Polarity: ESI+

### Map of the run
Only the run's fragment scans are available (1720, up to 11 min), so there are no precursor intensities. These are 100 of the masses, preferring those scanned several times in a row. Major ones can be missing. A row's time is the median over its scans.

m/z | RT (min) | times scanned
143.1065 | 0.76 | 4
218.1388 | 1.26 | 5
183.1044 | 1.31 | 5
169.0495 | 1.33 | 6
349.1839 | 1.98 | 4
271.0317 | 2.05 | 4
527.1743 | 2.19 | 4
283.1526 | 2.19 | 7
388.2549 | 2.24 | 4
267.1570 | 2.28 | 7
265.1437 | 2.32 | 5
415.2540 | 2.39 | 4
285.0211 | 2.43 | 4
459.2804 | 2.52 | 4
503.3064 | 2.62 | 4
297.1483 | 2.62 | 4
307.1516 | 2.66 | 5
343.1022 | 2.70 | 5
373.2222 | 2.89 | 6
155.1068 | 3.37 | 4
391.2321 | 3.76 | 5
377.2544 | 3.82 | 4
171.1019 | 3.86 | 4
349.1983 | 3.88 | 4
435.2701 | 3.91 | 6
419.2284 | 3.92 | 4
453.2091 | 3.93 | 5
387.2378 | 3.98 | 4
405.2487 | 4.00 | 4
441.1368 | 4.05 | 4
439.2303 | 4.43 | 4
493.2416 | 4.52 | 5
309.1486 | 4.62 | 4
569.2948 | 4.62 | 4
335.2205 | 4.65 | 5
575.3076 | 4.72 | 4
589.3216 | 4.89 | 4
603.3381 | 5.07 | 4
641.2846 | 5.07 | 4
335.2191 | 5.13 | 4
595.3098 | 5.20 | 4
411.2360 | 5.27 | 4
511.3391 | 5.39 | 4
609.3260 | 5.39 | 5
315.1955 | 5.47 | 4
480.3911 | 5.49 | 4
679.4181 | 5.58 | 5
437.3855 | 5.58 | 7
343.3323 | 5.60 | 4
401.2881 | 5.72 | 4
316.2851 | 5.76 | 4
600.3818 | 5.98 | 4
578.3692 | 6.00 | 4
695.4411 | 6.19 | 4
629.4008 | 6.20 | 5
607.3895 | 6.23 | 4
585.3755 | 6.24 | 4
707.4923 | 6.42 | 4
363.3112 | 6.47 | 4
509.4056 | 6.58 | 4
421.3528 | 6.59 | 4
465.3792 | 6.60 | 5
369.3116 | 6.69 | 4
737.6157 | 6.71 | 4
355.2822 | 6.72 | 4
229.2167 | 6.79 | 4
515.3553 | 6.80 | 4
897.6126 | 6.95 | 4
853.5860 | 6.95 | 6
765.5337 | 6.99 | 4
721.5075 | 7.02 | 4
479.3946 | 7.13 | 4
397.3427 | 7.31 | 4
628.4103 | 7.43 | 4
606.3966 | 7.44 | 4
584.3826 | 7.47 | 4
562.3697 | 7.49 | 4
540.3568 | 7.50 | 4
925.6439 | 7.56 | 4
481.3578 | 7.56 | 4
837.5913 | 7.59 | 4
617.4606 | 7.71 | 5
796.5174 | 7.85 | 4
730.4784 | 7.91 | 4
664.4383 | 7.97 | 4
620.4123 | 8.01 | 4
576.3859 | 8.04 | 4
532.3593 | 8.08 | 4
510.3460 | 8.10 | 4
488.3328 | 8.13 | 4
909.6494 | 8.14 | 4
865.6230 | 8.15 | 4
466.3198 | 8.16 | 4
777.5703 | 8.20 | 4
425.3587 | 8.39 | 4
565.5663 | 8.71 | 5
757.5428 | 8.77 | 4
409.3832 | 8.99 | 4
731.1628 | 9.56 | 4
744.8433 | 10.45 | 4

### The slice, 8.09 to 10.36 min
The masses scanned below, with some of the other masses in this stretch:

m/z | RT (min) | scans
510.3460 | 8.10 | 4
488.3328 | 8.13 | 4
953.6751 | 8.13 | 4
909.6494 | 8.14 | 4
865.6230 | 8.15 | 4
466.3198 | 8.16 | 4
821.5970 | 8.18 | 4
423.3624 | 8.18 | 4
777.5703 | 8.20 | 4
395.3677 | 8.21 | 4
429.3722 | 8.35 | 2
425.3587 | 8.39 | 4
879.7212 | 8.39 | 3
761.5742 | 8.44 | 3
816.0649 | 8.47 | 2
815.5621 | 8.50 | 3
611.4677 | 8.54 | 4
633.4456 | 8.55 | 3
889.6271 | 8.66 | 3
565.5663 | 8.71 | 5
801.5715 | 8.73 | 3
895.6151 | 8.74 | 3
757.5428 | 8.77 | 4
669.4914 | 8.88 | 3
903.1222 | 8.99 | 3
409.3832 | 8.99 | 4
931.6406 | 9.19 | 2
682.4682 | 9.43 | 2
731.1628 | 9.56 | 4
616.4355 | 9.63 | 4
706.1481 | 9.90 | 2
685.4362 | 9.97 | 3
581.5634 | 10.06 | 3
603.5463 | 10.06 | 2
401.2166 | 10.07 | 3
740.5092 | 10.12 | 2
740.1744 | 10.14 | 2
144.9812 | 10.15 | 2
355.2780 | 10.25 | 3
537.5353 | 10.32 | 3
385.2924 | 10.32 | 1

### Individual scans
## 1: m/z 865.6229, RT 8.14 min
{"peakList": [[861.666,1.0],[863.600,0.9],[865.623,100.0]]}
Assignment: Tentative composition C44H90NaO14+. This ion alone may not settle the call.

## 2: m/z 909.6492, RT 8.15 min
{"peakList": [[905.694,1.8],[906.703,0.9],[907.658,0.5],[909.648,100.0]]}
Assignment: Tentative composition C46H94NaO15+. This ion alone may not settle the call.

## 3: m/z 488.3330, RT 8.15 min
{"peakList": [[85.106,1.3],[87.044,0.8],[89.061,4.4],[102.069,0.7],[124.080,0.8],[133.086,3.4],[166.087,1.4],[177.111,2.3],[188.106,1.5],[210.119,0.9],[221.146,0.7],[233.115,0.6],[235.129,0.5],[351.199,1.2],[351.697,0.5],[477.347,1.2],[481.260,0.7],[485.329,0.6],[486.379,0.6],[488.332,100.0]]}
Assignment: Low-mass fragments fit 166.087 C9H12NO2+, 87.044 C4H7O2+.

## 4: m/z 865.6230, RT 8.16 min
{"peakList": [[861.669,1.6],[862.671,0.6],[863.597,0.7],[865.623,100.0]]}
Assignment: Tentative composition C44H90NaO14+. This ion alone may not settle the call.

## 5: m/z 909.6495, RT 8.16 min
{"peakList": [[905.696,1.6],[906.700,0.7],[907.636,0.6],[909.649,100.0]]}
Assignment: Tentative composition C46H94NaO15+. This ion alone may not settle the call.

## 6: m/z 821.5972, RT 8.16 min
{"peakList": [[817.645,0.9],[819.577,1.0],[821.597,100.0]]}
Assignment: Tentative composition C42H86NaO13+. This ion alone may not settle the call.

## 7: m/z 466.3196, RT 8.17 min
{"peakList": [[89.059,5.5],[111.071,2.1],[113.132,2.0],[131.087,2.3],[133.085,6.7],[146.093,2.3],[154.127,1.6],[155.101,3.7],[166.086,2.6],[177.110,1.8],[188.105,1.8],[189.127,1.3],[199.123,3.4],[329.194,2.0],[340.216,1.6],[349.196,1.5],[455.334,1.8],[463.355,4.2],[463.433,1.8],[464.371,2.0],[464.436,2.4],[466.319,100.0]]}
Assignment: Low-mass fragments fit 146.093 C5H12N3O2+, 113.132 C8H17+, 89.059 C4H9O2+. Possible markers: 89.059 (polyethylene glycol unit).

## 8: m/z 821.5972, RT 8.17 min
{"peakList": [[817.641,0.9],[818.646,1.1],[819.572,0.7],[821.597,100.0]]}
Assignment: Tentative composition C42H86NaO13+. This ion alone may not settle the call.

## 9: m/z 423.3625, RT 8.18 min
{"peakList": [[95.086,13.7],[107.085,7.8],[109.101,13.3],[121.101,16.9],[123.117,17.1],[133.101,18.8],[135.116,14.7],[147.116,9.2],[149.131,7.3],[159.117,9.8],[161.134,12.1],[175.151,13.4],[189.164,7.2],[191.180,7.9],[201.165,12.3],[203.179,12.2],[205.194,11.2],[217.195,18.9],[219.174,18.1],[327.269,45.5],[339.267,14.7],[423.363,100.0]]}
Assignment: C30H47O+; most likely C30H46O as [M+H]+. No structure assigned. Confidence 0.83.
Peak formulas, by exact mass: 423.363 = C30H47O+ precursor; 339.267 = C24H35O+ (C6H12 lost); 327.269 = C23H35O+ (C7H12 lost); 219.174 = C15H23O+; 217.195 = C16H25+; 203.179 = C15H23+; 201.165 = C15H21+; 191.180 = C14H23+; 189.164 = C14H21+; 161.134 = C12H17+; 159.117 = C12H15+; 147.116 = C11H15+; 135.116 = C10H15+; 133.101 = C10H13+; 123.117 = C9H15+; 121.101 = C9H13+; 109.101 = C8H13+; 107.085 = C8H11+; 95.086 = C7H11+

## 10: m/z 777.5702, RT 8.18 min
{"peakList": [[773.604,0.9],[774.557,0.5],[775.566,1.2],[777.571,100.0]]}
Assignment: Tentative composition C40H82NaO12+. This ion alone may not settle the call.

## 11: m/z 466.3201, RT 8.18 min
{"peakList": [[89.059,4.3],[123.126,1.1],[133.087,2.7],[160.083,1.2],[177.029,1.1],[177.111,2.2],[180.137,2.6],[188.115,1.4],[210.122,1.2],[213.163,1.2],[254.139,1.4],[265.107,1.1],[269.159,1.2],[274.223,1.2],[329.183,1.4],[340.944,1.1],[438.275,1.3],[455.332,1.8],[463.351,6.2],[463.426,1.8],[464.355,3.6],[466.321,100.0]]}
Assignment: Low-mass fragments fit 89.059 C4H9O2+. Possible markers: 89.059 (polyethylene glycol unit).

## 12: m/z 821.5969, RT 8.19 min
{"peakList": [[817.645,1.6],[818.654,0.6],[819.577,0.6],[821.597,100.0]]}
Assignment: Tentative composition C42H86NaO13+. This ion alone may not settle the call.

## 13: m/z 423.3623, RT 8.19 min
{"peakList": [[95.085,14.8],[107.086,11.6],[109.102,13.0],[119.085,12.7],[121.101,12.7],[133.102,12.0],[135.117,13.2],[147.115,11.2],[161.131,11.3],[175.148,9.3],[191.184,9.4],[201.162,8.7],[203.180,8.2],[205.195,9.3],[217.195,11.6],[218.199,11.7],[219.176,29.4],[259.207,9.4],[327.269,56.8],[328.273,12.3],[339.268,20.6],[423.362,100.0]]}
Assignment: C30H47O+; most likely C30H46O as [M+H]+. No structure assigned. Confidence 0.83.
Peak formulas, by exact mass: 423.362 = C30H47O+ precursor; 339.268 = C24H35O+ (C6H12 lost); 327.269 = C23H35O+ (C7H12 lost); 217.195 = C16H25+; 205.195 = C15H25+; 203.180 = C15H23+; 175.148 = C13H19+; 135.117 = C10H15+; 133.102 = C10H13+; 121.101 = C9H13+; 119.085 = C9H11+; 109.102 = C8H13+; 107.086 = C8H11+; 95.085 = C7H11+

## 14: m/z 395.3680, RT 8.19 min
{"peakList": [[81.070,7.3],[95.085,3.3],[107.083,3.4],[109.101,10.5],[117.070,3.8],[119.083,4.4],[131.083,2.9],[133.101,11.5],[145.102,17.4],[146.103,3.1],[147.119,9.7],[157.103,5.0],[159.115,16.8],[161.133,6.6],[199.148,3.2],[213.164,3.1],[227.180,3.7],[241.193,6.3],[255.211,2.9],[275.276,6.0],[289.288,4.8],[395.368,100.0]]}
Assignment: Tentative composition C29H47+. Confidence 0.88. Likely class: Steroids and steroid derivatives.
Ranked candidates: Ikshusterol, CCC(CCC(C)C1CCC2C3C(O)C=C4CC(O)CCC4(C)C3CCC12C)C(C)C as [M+H-2H2O]+, p=0.19; Stigmast-4-ene-3,6-diol, CCC(CCC(C)C1CCC2C3CC(O)C4=CC(O)CCC4(C)C3CCC12C)C(C)C as [M+H-2H2O]+, p=0.04; CCC(CCC(C)C1CCC2C3C=CC4=CC=CCC4(C)C3CCC12C)C(C)C as [M+H]+, p=0.04; none of these, p=0.73
Peak formulas, by exact mass: 395.368 = C29H47+ precursor; 289.288 = C21H37+; 255.211 = C19H27+; 227.180 = C17H23+; 213.164 = C16H21+; 199.148 = C15H19+; 161.133 = C12H17+; 145.102 = C11H13+; 133.101 = C10H13+; 117.070 = C9H9+; 109.101 = C8H13+; 95.085 = C7H11+; 81.070 = C6H9+

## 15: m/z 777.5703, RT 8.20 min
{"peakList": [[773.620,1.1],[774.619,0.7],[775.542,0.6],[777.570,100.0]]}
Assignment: Tentative composition C40H82NaO12+. This ion alone may not settle the call.

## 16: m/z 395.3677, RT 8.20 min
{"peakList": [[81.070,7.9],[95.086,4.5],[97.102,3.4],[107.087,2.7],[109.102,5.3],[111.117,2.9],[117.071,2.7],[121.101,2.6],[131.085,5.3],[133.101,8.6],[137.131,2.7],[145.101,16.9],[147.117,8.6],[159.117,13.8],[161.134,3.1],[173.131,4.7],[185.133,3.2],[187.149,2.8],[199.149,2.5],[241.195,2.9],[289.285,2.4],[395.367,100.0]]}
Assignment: Tentative composition C29H47+. Confidence 0.88. Likely class: Steroids and steroid derivatives.
Ranked candidates: Ikshusterol, CCC(CCC(C)C1CCC2C3C(O)C=C4CC(O)CCC4(C)C3CCC12C)C(C)C as [M+H-2H2O]+, p=0.19; Stigmast-4-ene-3,6-diol, CCC(CCC(C)C1CCC2C3CC(O)C4=CC(O)CCC4(C)C3CCC12C)C(C)C as [M+H-2H2O]+, p=0.04; CCC(CCC(C)C1CCC2C3C=CC4=CC=CCC4(C)C3CCC12C)C(C)C as [M+H]+, p=0.04; none of these, p=0.73
Peak formulas, by exact mass: 395.367 = C29H47+ precursor; 241.195 = C18H25+; 199.149 = C15H19+; 187.149 = C14H19+; 185.133 = C14H17+; 159.117 = C12H15+; 147.117 = C11H15+; 145.101 = C11H13+; 133.101 = C10H13+; 121.101 = C9H13+; 111.117 = C8H15+; 109.102 = C8H13+; 97.102 = C7H13+; 95.086 = C7H11+; 81.070 = C6H9+

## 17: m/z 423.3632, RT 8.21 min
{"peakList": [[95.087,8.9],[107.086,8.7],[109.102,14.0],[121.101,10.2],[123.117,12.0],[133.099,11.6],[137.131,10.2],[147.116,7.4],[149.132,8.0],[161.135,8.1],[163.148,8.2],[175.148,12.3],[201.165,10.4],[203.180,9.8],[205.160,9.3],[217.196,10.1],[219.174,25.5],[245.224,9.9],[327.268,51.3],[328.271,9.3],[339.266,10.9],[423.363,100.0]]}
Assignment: C30H47O+; most likely C30H46O as [M+H]+. No structure assigned. Confidence 0.83.
Peak formulas, by exact mass: 423.363 = C30H47O+ precursor; 327.268 = C23H35O+ (C7H12 lost); 219.174 = C15H23O+; 217.196 = C16H25+; 205.160 = C14H21O+; 203.180 = C15H23+; 201.165 = C15H21+; 175.148 = C13H19+; 163.148 = C12H19+; 149.132 = C11H17+; 123.117 = C9H15+; 121.101 = C9H13+; 109.102 = C8H13+; 107.086 = C8H11+

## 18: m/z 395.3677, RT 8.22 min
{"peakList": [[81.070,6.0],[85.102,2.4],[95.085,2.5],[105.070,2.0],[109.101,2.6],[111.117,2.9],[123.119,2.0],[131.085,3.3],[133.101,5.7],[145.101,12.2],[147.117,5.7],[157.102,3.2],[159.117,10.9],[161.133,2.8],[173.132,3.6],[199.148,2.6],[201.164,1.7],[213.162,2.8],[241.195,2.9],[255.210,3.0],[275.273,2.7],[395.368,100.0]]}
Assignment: Tentative composition C29H47+. Confidence 0.88. Likely class: Steroids and steroid derivatives.
Ranked candidates: Ikshusterol, CCC(CCC(C)C1CCC2C3C(O)C=C4CC(O)CCC4(C)C3CCC12C)C(C)C as [M+H-2H2O]+, p=0.19; Stigmast-4-ene-3,6-diol, CCC(CCC(C)C1CCC2C3CC(O)C4=CC(O)CCC4(C)C3CCC12C)C(C)C as [M+H-2H2O]+, p=0.04; CCC(CCC(C)C1CCC2C3C=CC4=CC=CCC4(C)C3CCC12C)C(C)C as [M+H]+, p=0.04; none of these, p=0.73
Peak formulas, by exact mass: 395.368 = C29H47+ precursor; 275.273 = C20H35+; 255.210 = C19H27+; 241.195 = C18H25+; 201.164 = C15H21+; 199.148 = C15H19+; 173.132 = C13H17+; 161.133 = C12H17+; 159.117 = C12H15+; 147.117 = C11H15+; 145.101 = C11H13+; 133.101 = C10H13+; 131.085 = C10H11+; 111.117 = C8H15+; 109.101 = C8H13+; 105.070 = C8H9+; 95.085 = C7H11+; 85.102 = C6H13+; 81.070 = C6H9+

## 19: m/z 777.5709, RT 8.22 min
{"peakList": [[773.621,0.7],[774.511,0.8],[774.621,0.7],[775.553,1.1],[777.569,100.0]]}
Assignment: Tentative composition C40H82NaO12+. This ion alone may not settle the call.

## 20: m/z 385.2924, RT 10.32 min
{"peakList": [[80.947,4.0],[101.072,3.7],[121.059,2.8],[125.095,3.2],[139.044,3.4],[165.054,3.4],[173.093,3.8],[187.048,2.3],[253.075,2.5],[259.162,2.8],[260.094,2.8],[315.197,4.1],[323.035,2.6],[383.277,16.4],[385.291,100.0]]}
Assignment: Low-mass fragments fit 173.093 C7H13N2O3+, 101.072 C4H9N2O+.

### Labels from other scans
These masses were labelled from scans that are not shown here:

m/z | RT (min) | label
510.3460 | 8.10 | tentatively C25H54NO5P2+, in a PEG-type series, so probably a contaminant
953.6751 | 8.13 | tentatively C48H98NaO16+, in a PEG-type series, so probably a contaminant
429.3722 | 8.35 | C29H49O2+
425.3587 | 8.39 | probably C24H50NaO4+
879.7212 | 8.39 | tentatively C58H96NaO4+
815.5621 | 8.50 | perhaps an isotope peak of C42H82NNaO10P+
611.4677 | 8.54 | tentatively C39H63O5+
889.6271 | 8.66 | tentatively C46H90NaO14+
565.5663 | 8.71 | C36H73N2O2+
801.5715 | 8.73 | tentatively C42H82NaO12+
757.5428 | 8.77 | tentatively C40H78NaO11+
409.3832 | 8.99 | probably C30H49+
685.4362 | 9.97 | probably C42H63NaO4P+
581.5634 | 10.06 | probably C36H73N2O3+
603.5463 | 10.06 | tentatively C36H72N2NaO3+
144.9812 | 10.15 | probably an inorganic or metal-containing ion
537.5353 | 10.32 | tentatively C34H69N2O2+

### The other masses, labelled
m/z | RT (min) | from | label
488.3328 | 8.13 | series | probably a PEG-type polymer or detergent, one of a series 44.026 Da apart in neutral mass
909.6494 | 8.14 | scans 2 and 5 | tentatively C46H94NaO15+, in a PEG-type series, so probably a contaminant
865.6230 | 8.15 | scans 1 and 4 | tentatively C44H90NaO14+, in a PEG-type series, so probably a contaminant
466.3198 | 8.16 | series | probably a PEG-type polymer or detergent, one of a series 44.026 Da apart in neutral mass
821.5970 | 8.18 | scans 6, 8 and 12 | tentatively C42H86NaO13+, in a PEG-type series, so probably a contaminant
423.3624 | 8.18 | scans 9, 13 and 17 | probably C30H46O [M+H]+
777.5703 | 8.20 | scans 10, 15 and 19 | tentatively C40H82NaO12+, in a PEG-type series, so probably a contaminant
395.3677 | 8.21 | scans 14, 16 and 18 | tentatively C29H47+
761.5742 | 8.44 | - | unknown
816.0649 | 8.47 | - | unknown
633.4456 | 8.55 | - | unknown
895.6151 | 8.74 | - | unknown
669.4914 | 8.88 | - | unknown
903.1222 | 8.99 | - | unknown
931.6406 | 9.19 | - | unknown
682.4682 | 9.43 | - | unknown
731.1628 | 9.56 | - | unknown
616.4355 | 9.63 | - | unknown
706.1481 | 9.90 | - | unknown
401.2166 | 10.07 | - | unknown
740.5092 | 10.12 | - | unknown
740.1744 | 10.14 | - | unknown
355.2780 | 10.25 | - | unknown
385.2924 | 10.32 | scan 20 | unknown